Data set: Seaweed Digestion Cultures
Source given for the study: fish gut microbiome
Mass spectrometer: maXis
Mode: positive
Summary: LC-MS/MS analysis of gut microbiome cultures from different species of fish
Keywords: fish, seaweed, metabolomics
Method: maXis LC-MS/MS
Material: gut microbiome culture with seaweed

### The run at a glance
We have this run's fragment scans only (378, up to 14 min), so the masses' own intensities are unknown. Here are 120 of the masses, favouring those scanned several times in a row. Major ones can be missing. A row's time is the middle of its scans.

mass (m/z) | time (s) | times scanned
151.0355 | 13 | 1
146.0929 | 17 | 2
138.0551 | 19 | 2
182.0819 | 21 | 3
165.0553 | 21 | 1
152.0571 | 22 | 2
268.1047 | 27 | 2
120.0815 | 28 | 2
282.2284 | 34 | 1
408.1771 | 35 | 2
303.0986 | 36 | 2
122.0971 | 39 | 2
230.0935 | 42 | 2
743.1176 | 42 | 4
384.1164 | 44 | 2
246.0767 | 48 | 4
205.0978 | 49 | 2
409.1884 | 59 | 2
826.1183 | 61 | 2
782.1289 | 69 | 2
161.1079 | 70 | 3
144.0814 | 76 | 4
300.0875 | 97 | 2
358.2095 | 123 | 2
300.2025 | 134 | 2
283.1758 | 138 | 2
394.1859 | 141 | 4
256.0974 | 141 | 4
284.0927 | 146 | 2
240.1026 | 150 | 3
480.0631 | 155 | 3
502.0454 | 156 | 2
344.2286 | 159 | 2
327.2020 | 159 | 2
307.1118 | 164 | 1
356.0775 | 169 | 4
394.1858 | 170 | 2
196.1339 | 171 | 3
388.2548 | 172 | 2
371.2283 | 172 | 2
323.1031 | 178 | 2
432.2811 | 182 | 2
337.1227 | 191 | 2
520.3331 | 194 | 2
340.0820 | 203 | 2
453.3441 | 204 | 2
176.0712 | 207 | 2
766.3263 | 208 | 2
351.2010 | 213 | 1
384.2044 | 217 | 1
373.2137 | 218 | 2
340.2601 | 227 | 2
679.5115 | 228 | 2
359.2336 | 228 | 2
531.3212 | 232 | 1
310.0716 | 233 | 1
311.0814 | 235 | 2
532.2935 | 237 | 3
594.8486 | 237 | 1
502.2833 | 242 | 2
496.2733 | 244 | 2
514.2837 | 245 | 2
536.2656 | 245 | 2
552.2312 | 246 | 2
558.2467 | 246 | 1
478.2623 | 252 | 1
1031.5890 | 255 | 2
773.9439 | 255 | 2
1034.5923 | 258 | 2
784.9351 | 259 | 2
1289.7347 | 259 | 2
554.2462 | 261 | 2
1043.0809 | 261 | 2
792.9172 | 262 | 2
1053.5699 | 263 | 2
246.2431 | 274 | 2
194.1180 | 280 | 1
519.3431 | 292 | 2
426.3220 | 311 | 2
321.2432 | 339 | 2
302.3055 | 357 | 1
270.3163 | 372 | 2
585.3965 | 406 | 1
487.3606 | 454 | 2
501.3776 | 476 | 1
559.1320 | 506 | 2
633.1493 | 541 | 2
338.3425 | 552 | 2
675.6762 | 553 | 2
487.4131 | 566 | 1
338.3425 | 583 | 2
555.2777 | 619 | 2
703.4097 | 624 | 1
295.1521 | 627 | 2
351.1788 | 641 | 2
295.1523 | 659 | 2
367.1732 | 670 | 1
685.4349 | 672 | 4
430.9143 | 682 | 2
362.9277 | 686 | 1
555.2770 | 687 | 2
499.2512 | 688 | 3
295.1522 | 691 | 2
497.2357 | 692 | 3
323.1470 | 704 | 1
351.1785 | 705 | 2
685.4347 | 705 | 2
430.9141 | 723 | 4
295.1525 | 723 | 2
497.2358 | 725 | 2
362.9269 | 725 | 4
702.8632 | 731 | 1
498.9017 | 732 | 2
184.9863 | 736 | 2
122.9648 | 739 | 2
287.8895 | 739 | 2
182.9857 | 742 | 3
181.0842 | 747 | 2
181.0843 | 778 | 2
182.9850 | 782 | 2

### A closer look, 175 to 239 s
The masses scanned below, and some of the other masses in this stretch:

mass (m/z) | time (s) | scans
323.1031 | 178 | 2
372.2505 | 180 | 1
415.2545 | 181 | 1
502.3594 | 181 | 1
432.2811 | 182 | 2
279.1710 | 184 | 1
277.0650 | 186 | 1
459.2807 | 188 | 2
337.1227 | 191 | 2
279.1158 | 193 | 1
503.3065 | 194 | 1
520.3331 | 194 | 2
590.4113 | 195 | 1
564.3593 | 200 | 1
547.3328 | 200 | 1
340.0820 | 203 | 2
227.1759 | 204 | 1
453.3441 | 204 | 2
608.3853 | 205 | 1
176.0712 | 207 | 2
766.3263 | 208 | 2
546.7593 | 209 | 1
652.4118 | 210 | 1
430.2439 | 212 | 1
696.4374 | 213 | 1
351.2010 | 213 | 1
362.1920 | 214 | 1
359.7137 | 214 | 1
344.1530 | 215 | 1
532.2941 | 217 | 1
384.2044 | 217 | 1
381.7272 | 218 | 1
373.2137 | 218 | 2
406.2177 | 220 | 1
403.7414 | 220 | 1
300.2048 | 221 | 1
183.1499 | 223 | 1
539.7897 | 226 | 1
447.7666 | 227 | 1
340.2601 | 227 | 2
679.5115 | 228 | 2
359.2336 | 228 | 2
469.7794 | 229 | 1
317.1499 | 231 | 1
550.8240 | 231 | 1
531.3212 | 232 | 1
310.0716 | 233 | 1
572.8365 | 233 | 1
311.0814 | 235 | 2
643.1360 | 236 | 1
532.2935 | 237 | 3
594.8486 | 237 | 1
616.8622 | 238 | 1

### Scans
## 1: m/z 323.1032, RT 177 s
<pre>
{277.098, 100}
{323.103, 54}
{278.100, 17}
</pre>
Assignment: C18H15N2O4+; most likely C18H14N2O4 as [M+H]+. No structure assigned.
Annotated peaks: 277.098 = C17H13N2O2+; 323.103 = C18H15N2O4+ precursor

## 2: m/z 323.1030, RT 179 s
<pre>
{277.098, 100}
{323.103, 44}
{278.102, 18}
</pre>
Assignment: Best ion formula, uncertain: C18H15N2O4+.
Annotated peaks: 277.098 = C17H13N2O2+; 323.103 = C18H15N2O4+ precursor

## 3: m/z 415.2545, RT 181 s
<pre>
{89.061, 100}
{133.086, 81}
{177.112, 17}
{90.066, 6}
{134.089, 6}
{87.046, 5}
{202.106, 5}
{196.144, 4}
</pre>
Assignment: Tentatively Nonaethylene glycol, OCCOCCOCCOCCOCCOCCOCCOCCOCCO (C18H38O10, [M+H]+). This ion alone may not settle the call.
Annotated peaks: 89.061 = C4H9O2+; 133.086 = C6H13O3+; 177.112 = C8H17O4+

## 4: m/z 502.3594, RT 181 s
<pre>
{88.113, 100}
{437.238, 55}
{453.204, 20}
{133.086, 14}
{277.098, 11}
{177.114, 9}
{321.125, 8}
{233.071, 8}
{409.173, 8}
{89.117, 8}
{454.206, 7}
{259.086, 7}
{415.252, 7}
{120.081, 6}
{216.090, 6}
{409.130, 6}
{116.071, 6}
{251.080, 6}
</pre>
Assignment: Small ions: 120.081 C8H10N+, 116.071 C5H10NO2+, 88.113 C5H14N+. No formula scored well. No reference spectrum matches.

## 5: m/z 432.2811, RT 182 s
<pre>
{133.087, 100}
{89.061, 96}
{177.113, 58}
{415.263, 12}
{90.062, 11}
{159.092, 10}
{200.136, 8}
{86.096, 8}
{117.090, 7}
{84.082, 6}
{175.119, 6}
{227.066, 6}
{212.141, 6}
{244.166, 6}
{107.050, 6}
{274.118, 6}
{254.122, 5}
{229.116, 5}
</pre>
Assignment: Elutes with scan 3, and the two masses fit one molecule, C18H38O10, as [M+H]+ there and [M+NH4]+ here. [M+NH4]+ of C18H38O10, probably Nonaethylene glycol, OCCOCCOCCOCCOCCOCCOCCOCCOCCO. Class: Organooxygen compounds.
Structure candidates for C18H38O10 [M+NH4]+, most likely first: Nonaethylene glycol, OCCOCCOCCOCCOCCOCCOCCOCCOCCO (84%); none of these (16%)
Annotated peaks: 89.061 = C4H9O2+ from *CCOCCO; 107.050 = C7H7O+; 133.087 = C6H13O3+ from *CCOCCOCCO; 177.113 = C8H17O4+ from *CCOCCOCCOCCO

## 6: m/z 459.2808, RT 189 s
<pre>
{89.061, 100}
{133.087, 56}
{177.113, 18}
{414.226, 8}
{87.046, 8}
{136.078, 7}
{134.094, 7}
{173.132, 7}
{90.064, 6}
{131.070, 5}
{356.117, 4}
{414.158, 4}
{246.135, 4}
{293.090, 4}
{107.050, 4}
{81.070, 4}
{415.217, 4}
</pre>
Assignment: [M+H]+ of C20H42O11, probably decaethylene glycol, OCCOCCOCCOCCOCCOCCOCCOCCOCCOCCO.
Structure candidates for C20H42O11 [M+H]+, most likely first: decaethylene glycol, OCCOCCOCCOCCOCCOCCOCCOCCOCCOCCO (88%); none of these (12%)
Annotated peaks: 89.061 = C4H9O2+ from *CCOCCO; 131.070 = C6H11O3+; 133.087 = C6H13O3+ from *CCOCCOCCO; 177.113 = C8H17O4+ from *CCOCCOCCOCCO

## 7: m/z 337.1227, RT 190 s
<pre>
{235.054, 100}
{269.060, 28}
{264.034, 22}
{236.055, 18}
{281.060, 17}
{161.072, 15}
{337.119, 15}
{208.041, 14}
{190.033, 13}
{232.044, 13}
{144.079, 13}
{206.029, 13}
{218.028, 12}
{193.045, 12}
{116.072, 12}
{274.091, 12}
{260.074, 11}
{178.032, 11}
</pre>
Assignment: Neutral losses: C4H8 to 281.060, C5H8 to 269.060. Candidate ion formulas, none certain: C16H21N2O4S+ 0.74. Top candidate: [M+H]+ of C16H20N2O4S. If C16H21N2O4S+: assigned product ions: 281.060 C12H13N2O4S+, 274.091 C15H16NO2S+, 269.060 C11H13N2O4S+, 264.034 C12H10NO4S+, 260.074 C14H14NO2S+, 235.054 C11H11N2O2S+, 232.044 C12H10NO2S+, 218.028 C11H8NO2S+, 206.029 C10H8NO2S+, 193.045 C9H9N2OS+, 190.033 C10H8NOS+, 178.032 C9H8NOS+, 161.072 C9H9N2O+, 116.072 C5H10NO2+. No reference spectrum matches.

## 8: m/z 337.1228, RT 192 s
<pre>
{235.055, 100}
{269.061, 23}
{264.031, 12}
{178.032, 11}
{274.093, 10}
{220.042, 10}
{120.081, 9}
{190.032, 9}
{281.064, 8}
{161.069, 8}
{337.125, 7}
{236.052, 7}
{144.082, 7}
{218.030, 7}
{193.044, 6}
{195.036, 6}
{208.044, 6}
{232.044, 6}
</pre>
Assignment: Neutral losses: C5H8 to 269.061. Small ions: 144.082 C10H10N+, 120.081 C8H10N+. No formula scored well. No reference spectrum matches.

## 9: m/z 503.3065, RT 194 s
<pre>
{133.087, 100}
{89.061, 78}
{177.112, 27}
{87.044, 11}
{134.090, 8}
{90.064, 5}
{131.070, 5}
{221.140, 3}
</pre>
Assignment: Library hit: undecaethylene glycol; C22H46O12; [M+H]+; OCCOCCOCCOCCOCCOCCOCCOCCOCCOCCOCCO.
Annotated peaks: 87.044 = C4H7O2+; 89.061 = C4H9O2+ from *CCOCCO; 131.070 = C6H11O3+; 133.087 = C6H13O3+ from *CCOCCOCCO; 177.112 = C8H17O4+ from *CCOCCOCCOCCO; 221.140 = C10H21O5+ from *CCOCCOCCOCCOCCO

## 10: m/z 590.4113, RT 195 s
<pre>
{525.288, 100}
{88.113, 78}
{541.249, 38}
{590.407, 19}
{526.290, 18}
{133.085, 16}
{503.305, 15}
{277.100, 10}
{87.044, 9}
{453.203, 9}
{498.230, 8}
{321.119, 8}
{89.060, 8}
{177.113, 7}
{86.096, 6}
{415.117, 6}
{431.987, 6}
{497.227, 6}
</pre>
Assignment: Small ions: 89.060 C4H9O2+, 88.113 C5H14N+, 87.044 C4H7O2+, 86.096 C5H12N+. No formula scored well. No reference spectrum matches.

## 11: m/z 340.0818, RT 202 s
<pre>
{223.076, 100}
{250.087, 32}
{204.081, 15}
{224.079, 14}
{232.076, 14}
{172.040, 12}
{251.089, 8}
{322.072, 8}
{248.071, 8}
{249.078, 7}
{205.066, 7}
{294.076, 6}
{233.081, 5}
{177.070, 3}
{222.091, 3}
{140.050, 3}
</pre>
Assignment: C18H14NO6+; most likely C18H13NO6 as [M+H]+. No structure assigned.
Structure candidates for C18H13NO6 [M+H]+, most likely first: 3,4-bis(4-hydroxyphenyl)-1H-pyrrole-2,5-dicarboxylic acid, O=C(O)c1[nH]c(C(=O)O)c(-c2ccc(O)cc2)c1-c1ccc(O)cc1 (38%); 3,4-bis(3-hydroxyphenyl)-1H-pyrrole-2,5-dicarboxylic acid, O=C(O)c1[nH]c(C(=O)O)c(-c2cccc(O)c2)c1-c1cccc(O)c1 (12%); O=C(O)c1ccc2nc(C(=O)O)cc(Cc3ccc(O)c(O)c3)c2c1 (11%); O=C(O)c1cc2cc(O)c(O)cc2c(Cc2ccc3c(c2)OCO3)n1 (4%); O=C(O)c1ccc2c(c1)C(=O)N(C(Cc1ccccc1)C(=O)O)C2=O (3%); none of these (32%)
Annotated peaks: 172.040 = C10H6NO2+; 204.081 = C15H10N+; 205.066 = C15H9O+; 223.076 = C15H11O2+; 232.076 = C16H10NO+; 248.071 = C16H10NO2+; 250.087 = C16H12NO2+; 294.076 = C17H12NO4+; 322.072 = C18H12NO5+

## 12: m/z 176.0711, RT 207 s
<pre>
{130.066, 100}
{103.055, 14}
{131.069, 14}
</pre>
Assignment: [M+H]+ of C10H9NO2, probably Indole-3-acetic acid, O=C(O)Cc1c[nH]c2ccccc12. Class: Indoles and derivatives.
Structure candidates for C10H9NO2 [M+H]+, most likely first: Indole-3-acetic acid, O=C(O)Cc1c[nH]c2ccccc12 (71%); none of these (29%)
Annotated peaks: 103.055 = C8H7+; 130.066 = C9H8N+ indolylmethyl (quinolinium)

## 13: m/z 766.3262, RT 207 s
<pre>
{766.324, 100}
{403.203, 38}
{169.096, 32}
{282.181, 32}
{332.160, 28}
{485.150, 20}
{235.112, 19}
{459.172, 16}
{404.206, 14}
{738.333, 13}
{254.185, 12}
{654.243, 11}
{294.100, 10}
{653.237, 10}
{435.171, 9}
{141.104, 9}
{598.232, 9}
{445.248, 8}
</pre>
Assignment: Neutral losses: CO to 738.333. Small ions: 141.104 C7H13N2O+. No formula scored well. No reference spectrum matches.

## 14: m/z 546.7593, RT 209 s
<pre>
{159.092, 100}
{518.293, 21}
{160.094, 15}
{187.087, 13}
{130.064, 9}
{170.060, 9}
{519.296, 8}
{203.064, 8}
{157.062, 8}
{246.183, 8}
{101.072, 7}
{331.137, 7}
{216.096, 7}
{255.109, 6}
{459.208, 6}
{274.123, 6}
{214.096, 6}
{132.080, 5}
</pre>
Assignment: Small ions: 159.092 C10H11N2+, 101.072 C4H9N2O+. Commonly read as 159.092 (tryptophan immonium), though other structures fit. No formula scored well. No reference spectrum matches.

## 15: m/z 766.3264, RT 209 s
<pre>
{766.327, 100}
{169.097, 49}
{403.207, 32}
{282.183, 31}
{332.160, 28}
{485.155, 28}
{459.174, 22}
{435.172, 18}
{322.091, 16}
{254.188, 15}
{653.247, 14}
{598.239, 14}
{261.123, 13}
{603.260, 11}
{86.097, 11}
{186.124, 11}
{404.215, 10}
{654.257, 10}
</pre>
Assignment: Small ions: 86.097 C5H12N+. Commonly read as 86.097 (leucine or isoleucine immonium), though other structures fit. No formula scored well. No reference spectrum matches.

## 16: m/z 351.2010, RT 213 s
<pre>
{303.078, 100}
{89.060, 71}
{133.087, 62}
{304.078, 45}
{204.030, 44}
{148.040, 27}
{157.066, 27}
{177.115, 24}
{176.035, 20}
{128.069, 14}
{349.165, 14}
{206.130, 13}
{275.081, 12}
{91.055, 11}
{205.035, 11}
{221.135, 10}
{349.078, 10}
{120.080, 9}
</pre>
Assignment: Small ions: 133.087 C6H13O3+, 91.055 C7H7+, 89.060 C4H9O2+. Commonly read as 133.087 (polyethylene glycol unit), 89.060 (polyethylene glycol unit), though other structures fit. No formula scored well. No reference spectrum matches.

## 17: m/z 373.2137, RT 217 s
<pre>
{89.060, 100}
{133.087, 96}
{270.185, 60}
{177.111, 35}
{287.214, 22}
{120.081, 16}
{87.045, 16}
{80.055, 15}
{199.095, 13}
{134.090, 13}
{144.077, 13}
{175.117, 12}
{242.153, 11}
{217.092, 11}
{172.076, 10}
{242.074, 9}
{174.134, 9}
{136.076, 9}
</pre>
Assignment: Neutral losses: C3H2O3 to 287.214. Small ions: 133.087 C6H13O3+, 120.081 C8H10N+, 89.060 C4H9O2+, 87.045 C4H7O2+. Commonly read as 133.087 (polyethylene glycol unit), 120.081 (phenylalanine immonium), 89.060 (polyethylene glycol unit), though other structures fit. No formula scored well. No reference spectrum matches.

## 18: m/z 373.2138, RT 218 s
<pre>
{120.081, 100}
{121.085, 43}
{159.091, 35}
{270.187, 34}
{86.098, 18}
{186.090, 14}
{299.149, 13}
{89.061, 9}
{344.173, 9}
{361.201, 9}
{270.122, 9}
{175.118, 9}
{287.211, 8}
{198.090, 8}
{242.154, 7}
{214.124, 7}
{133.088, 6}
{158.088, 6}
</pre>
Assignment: Small ions: 120.081 C8H10N+, 89.061 C4H9O2+. Commonly read as 120.081 (phenylalanine immonium), though other structures fit. No formula scored well. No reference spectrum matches.

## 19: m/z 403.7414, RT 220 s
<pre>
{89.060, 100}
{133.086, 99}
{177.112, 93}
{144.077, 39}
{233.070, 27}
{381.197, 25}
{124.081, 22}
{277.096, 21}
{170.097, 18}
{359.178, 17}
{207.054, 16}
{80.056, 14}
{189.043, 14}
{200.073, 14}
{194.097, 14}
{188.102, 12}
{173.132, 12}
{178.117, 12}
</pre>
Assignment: Small ions: 170.097 C12H12N+, 144.077 C5H10N3O2+, 89.060 C4H9O2+. Commonly read as 89.060 (polyethylene glycol unit), though other structures fit. No formula scored well. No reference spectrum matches.

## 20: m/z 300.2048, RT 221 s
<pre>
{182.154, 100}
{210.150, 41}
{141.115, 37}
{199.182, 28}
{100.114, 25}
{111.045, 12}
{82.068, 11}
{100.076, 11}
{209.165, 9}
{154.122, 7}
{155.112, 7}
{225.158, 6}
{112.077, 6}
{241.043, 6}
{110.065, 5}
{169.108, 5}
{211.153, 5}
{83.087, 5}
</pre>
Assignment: Small ions: 112.077 C6H10NO+, 100.076 C5H10NO+. No formula scored well. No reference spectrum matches.

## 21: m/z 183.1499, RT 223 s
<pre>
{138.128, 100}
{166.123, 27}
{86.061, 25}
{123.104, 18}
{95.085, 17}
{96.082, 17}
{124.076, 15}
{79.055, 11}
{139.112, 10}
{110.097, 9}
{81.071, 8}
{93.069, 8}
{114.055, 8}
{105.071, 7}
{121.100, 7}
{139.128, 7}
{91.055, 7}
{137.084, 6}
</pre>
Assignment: Best ion formula, uncertain: C10H19N2O+.
Annotated peaks: 79.055 = C6H7+; 81.071 = C6H9+; 86.061 = C4H8NO+; 91.055 = C7H7+; 93.069 = C7H9+; 95.085 = C7H11+; 96.082 = C6H10N+; 105.071 = C8H9+; 110.097 = C7H12N+; 124.076 = C7H10NO+; 138.128 = C9H16N+; 139.112 = C9H15O+; 166.123 = C10H16NO+

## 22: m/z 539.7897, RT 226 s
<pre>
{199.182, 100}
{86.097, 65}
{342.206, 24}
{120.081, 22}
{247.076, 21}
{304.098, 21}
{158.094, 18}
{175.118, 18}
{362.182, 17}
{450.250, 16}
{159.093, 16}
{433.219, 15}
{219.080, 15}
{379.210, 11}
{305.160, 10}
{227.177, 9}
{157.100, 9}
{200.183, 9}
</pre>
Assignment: Small ions: 120.081 C8H10N+, 86.097 C5H12N+. Commonly read as 120.081 (phenylalanine immonium), 86.097 (leucine or isoleucine immonium), though other structures fit. No formula scored well. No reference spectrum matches.

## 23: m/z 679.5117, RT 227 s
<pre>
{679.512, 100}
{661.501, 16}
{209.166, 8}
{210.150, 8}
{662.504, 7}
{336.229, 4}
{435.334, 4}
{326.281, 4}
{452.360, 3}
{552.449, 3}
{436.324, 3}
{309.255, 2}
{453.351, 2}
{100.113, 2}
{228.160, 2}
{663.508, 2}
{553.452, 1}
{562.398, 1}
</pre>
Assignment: Tentatively O=C1CCCCC(=O)NCCCCCCNC(=O)CCCCC(=O)NCCCCCCNC(=O)CCCCC(=O)NCCCCCCN1 (C36H66N6O6, [M+H]+).
Structure candidates for C36H66N6O6 [M+H]+, most likely first: O=C1CCCCC(=O)NCCCCCCNC(=O)CCCCC(=O)NCCCCCCNC(=O)CCCCC(=O)NCCCCCCN1 (60%); none of these (40%)
Annotated peaks: 100.113 = C6H14N+; 209.166 = C12H21N2O+; 210.150 = C12H20NO2+; 228.160 = C12H22NO3+; 309.255 = C18H33N2O2+; 326.281 = C18H36N3O2+; 336.229 = C18H30N3O3+; 435.334 = C24H43N4O3+; 452.360 = C24H46N5O3+; 552.449 = C30H58N5O4+; 562.398 = C30H52N5O5+; 661.501 = C36H65N6O5+; 679.512 = C36H67N6O6+ precursor

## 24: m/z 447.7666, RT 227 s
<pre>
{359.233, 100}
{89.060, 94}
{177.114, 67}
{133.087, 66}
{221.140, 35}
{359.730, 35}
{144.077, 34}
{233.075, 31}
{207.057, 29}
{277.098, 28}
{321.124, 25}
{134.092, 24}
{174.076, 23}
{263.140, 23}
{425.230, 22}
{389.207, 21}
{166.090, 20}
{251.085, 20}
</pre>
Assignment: Small ions: 144.077 C5H10N3O2+, 89.060 C4H9O2+. Commonly read as 89.060 (polyethylene glycol unit), though other structures fit. No formula scored well. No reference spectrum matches.

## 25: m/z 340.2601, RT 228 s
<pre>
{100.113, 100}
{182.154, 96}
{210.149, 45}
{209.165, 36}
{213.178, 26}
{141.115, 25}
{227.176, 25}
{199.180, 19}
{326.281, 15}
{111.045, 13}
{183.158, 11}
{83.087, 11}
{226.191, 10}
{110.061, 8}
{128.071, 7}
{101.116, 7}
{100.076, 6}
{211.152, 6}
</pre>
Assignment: Best ion formula, uncertain: C18H34N3O3+.
Structure candidates for C18H33N3O3 [M+H]+, most likely first: O=C1CCCCCNC(=O)CCCCC(=O)NCCCCCCN1 (in silico) (23%); none of these (77%)
Annotated peaks: 100.076 = C5H10NO+; 100.113 = C6H14N+; 110.061 = C6H8NO+; 111.045 = C6H7O2+; 128.071 = C6H10NO2+; 182.154 = C11H20NO+; 199.180 = C11H23N2O+; 209.165 = C12H21N2O+; 210.149 = C12H20NO2+; 226.191 = C12H24N3O+; 227.176 = C12H23N2O2+

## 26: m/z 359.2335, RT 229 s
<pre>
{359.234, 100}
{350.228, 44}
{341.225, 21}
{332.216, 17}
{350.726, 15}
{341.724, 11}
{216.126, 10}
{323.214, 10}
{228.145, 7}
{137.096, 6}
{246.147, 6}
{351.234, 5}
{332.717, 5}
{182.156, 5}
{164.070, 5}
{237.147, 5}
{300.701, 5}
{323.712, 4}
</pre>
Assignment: Neutral losses: H2O to 341.225, 2 H2O to 323.214. No formula scored well. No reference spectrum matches.

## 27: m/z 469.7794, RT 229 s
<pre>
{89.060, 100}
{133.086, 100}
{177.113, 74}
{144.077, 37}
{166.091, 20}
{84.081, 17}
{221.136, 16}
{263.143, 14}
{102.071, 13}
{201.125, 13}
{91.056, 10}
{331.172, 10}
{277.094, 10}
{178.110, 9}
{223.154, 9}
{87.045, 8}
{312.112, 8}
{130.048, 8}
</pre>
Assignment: Small ions: 144.077 C5H10N3O2+, 89.060 C4H9O2+, 87.045 C4H7O2+, 84.081 C5H10N+. Commonly read as 89.060 (polyethylene glycol unit), 84.081 (lysine or pipecolate immonium), though other structures fit. No formula scored well. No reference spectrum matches.

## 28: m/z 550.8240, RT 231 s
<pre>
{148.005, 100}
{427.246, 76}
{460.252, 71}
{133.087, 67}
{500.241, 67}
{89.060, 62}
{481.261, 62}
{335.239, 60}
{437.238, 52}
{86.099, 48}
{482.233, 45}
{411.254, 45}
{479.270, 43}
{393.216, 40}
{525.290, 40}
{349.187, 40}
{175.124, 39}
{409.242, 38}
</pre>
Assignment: Small ions: 89.060 C4H9O2+. Commonly read as 89.060 (polyethylene glycol unit), though other structures fit. No formula scored well. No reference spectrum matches.

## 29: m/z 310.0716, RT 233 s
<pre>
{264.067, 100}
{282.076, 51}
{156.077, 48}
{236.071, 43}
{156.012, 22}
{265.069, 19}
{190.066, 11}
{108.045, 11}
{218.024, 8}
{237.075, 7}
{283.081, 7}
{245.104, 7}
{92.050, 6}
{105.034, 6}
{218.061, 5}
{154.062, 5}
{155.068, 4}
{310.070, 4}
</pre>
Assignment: C17H12NO5+; most likely C17H11NO5 as [M+H]+. No structure assigned.
Annotated peaks: 92.050 = C6H6N+; 105.034 = C7H5O+; 108.045 = C6H6NO+; 190.066 = C14H8N+; 218.061 = C15H8NO+; 236.071 = C15H10NO2+; 264.067 = C16H10NO3+; 282.076 = C16H12NO4+; 310.070 = C17H12NO5+ precursor

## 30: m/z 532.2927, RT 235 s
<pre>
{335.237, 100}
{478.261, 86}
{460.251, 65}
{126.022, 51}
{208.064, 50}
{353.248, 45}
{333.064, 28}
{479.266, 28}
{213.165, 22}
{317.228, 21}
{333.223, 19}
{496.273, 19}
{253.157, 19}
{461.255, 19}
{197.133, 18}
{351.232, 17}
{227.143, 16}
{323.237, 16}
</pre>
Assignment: C26H46NO8S+; most likely C26H45NO8S as [M+H]+. No structure assigned.
Structure candidates for C26H45NO8S [M+H]+, most likely first: CC(CCC(=O)NCCS(=O)(=O)O)C1CCC2(O)C3C(O)CC4CC(O)CC(O)C4(C)C3CCC12C (4%); CC(CCC(=O)NCCS(=O)(=O)O)C1CCC2C3C(O)C(O)C4CC(O)CCC4(C)C3CC(O)C12C (in silico) (3%); CC(CCC(=O)NCCS(=O)(=O)O)C1CCC2C3C(O)CC4CC(O)CC(O)C4(C)C3CC(O)C12C (in silico) (3%); none of these (90%)
Annotated peaks: 126.022 = C2H8NO3S+; 197.133 = C15H17+; 208.064 = C7H14NO4S+; 213.165 = C16H21+; 227.143 = C16H19O+; 317.228 = C24H29+; 323.237 = C23H31O+; 333.064 = C13H17O8S+; 333.223 = C24H29O+; 335.237 = C24H31O+; 351.232 = C24H31O2+; 353.248 = C24H33O2+; 496.273 = C26H42NO6S+

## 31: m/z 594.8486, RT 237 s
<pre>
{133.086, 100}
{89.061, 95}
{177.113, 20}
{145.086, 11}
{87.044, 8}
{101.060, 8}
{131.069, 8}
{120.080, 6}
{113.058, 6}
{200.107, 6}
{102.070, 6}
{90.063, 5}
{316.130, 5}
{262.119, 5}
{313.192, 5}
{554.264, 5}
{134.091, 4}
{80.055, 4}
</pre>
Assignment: Small ions: 101.060 C5H9O2+, 89.061 C4H9O2+, 87.044 C4H7O2+. Commonly read as 89.061 (polyethylene glycol unit), though other structures fit. No formula scored well. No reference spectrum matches.

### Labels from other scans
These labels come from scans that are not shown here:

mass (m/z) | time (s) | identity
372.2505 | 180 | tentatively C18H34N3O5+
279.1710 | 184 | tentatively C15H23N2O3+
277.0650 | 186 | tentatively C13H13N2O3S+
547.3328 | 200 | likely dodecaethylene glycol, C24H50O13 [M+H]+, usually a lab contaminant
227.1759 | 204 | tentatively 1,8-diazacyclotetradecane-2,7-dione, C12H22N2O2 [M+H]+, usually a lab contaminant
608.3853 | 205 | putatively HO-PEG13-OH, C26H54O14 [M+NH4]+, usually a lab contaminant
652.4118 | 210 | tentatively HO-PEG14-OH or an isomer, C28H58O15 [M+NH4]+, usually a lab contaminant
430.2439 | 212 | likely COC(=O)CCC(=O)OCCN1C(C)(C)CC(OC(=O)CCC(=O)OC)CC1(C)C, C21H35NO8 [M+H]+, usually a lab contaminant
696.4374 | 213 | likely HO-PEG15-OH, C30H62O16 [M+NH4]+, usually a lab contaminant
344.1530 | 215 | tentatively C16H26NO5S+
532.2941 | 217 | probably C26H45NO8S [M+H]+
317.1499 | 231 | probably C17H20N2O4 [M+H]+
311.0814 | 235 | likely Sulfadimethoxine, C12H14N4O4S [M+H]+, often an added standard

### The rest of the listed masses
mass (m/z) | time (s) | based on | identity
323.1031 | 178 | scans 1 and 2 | probably C18H14N2O4 [M+H]+
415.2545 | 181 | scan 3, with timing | probably [M+H]+ of the molecule that gives 432.2811 (likely Nonaethylene glycol), usually a lab contaminant
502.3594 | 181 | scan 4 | unknown
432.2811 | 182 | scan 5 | likely Nonaethylene glycol, C18H38O10 [M+NH4]+, usually a lab contaminant
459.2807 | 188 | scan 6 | likely decaethylene glycol, C20H42O11 [M+H]+, usually a lab contaminant
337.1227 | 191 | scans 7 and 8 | unknown
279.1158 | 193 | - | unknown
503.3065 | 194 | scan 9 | putatively undecaethylene glycol, C22H46O12 [M+H]+, usually a lab contaminant
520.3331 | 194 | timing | probably [M+NH4]+ of the molecule that gives 503.3065 (putatively undecaethylene glycol), usually a lab contaminant
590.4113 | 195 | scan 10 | unknown
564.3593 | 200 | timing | probably [M+NH4]+ of the molecule that gives 547.3328 (likely dodecaethylene glycol), usually a lab contaminant
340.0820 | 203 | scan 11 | probably C18H13NO6 [M+H]+
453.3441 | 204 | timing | probably [2M+H]+ of the molecule that gives 227.1759 (tentatively 1,8-diazacyclotetradecane-2,7-dione), usually a lab contaminant
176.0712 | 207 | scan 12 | likely Indole-3-acetic acid, C10H9NO2 [M+H]+
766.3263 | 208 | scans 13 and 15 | unknown
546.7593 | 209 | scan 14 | unknown
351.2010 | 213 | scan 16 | unknown
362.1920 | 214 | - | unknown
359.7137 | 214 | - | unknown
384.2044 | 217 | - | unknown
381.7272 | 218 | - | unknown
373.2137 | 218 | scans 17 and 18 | unknown
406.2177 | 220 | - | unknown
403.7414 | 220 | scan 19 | unknown
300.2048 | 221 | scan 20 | unknown
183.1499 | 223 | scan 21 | tentatively C10H19N2O+
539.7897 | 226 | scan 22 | unknown
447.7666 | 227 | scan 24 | unknown
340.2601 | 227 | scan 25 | tentatively C18H34N3O3+
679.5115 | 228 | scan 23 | tentatively O=C1CCCCC(=O)NCCCCCCNC(=O)CCCCC(=O)NCCCCCCNC(=O)CCCCC(=O)NCCCCCCN1, C36H66N6O6 [M+H]+, usually a lab contaminant
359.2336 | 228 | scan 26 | unknown
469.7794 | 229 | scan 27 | unknown
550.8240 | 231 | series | probably a PEG-type polymer or detergent, one of a series with steps of C2H4O
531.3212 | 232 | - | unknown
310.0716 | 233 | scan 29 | probably C17H11NO5 [M+H]+
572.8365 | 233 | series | probably a PEG-type polymer or detergent, one of a series with steps of C2H4O
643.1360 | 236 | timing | probably [2M+Na]+ of the molecule that gives 311.0814 (likely Sulfadimethoxine), often an added standard
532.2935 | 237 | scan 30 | probably C26H45NO8S [M+H]+
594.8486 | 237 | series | probably a PEG-type polymer or detergent, one of a series with steps of C2H4O
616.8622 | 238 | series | probably a PEG-type polymer or detergent, one of a series with steps of C2H4O

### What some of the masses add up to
- At 182 s, 2 masses probably come from one molecule, likely Nonaethylene glycol (C18H38O10), usually a lab contaminant: 432.2811 [M+NH4]+ and 415.2545 [M+H]+.
- At 194 s, 2 masses probably come from one molecule, putatively undecaethylene glycol (C22H46O12), usually a lab contaminant: 503.3065 [M+H]+ and 520.3331 [M+NH4]+.
- At 200 s, 2 masses probably come from one molecule, likely dodecaethylene glycol (C24H50O13), usually a lab contaminant: 547.3328 [M+H]+ and 564.3593 [M+NH4]+.
- At 204 s, 2 masses probably come from one molecule, tentatively 1,8-diazacyclotetradecane-2,7-dione (C12H22N2O2), usually a lab contaminant: 227.1759 [M+H]+ and 453.3441 [2M+H]+.
- At 235 s, 2 masses probably come from one molecule, likely Sulfadimethoxine (C12H14N4O4S), often an added standard: 311.0814 [M+H]+ and 643.1360 [2M+Na]+.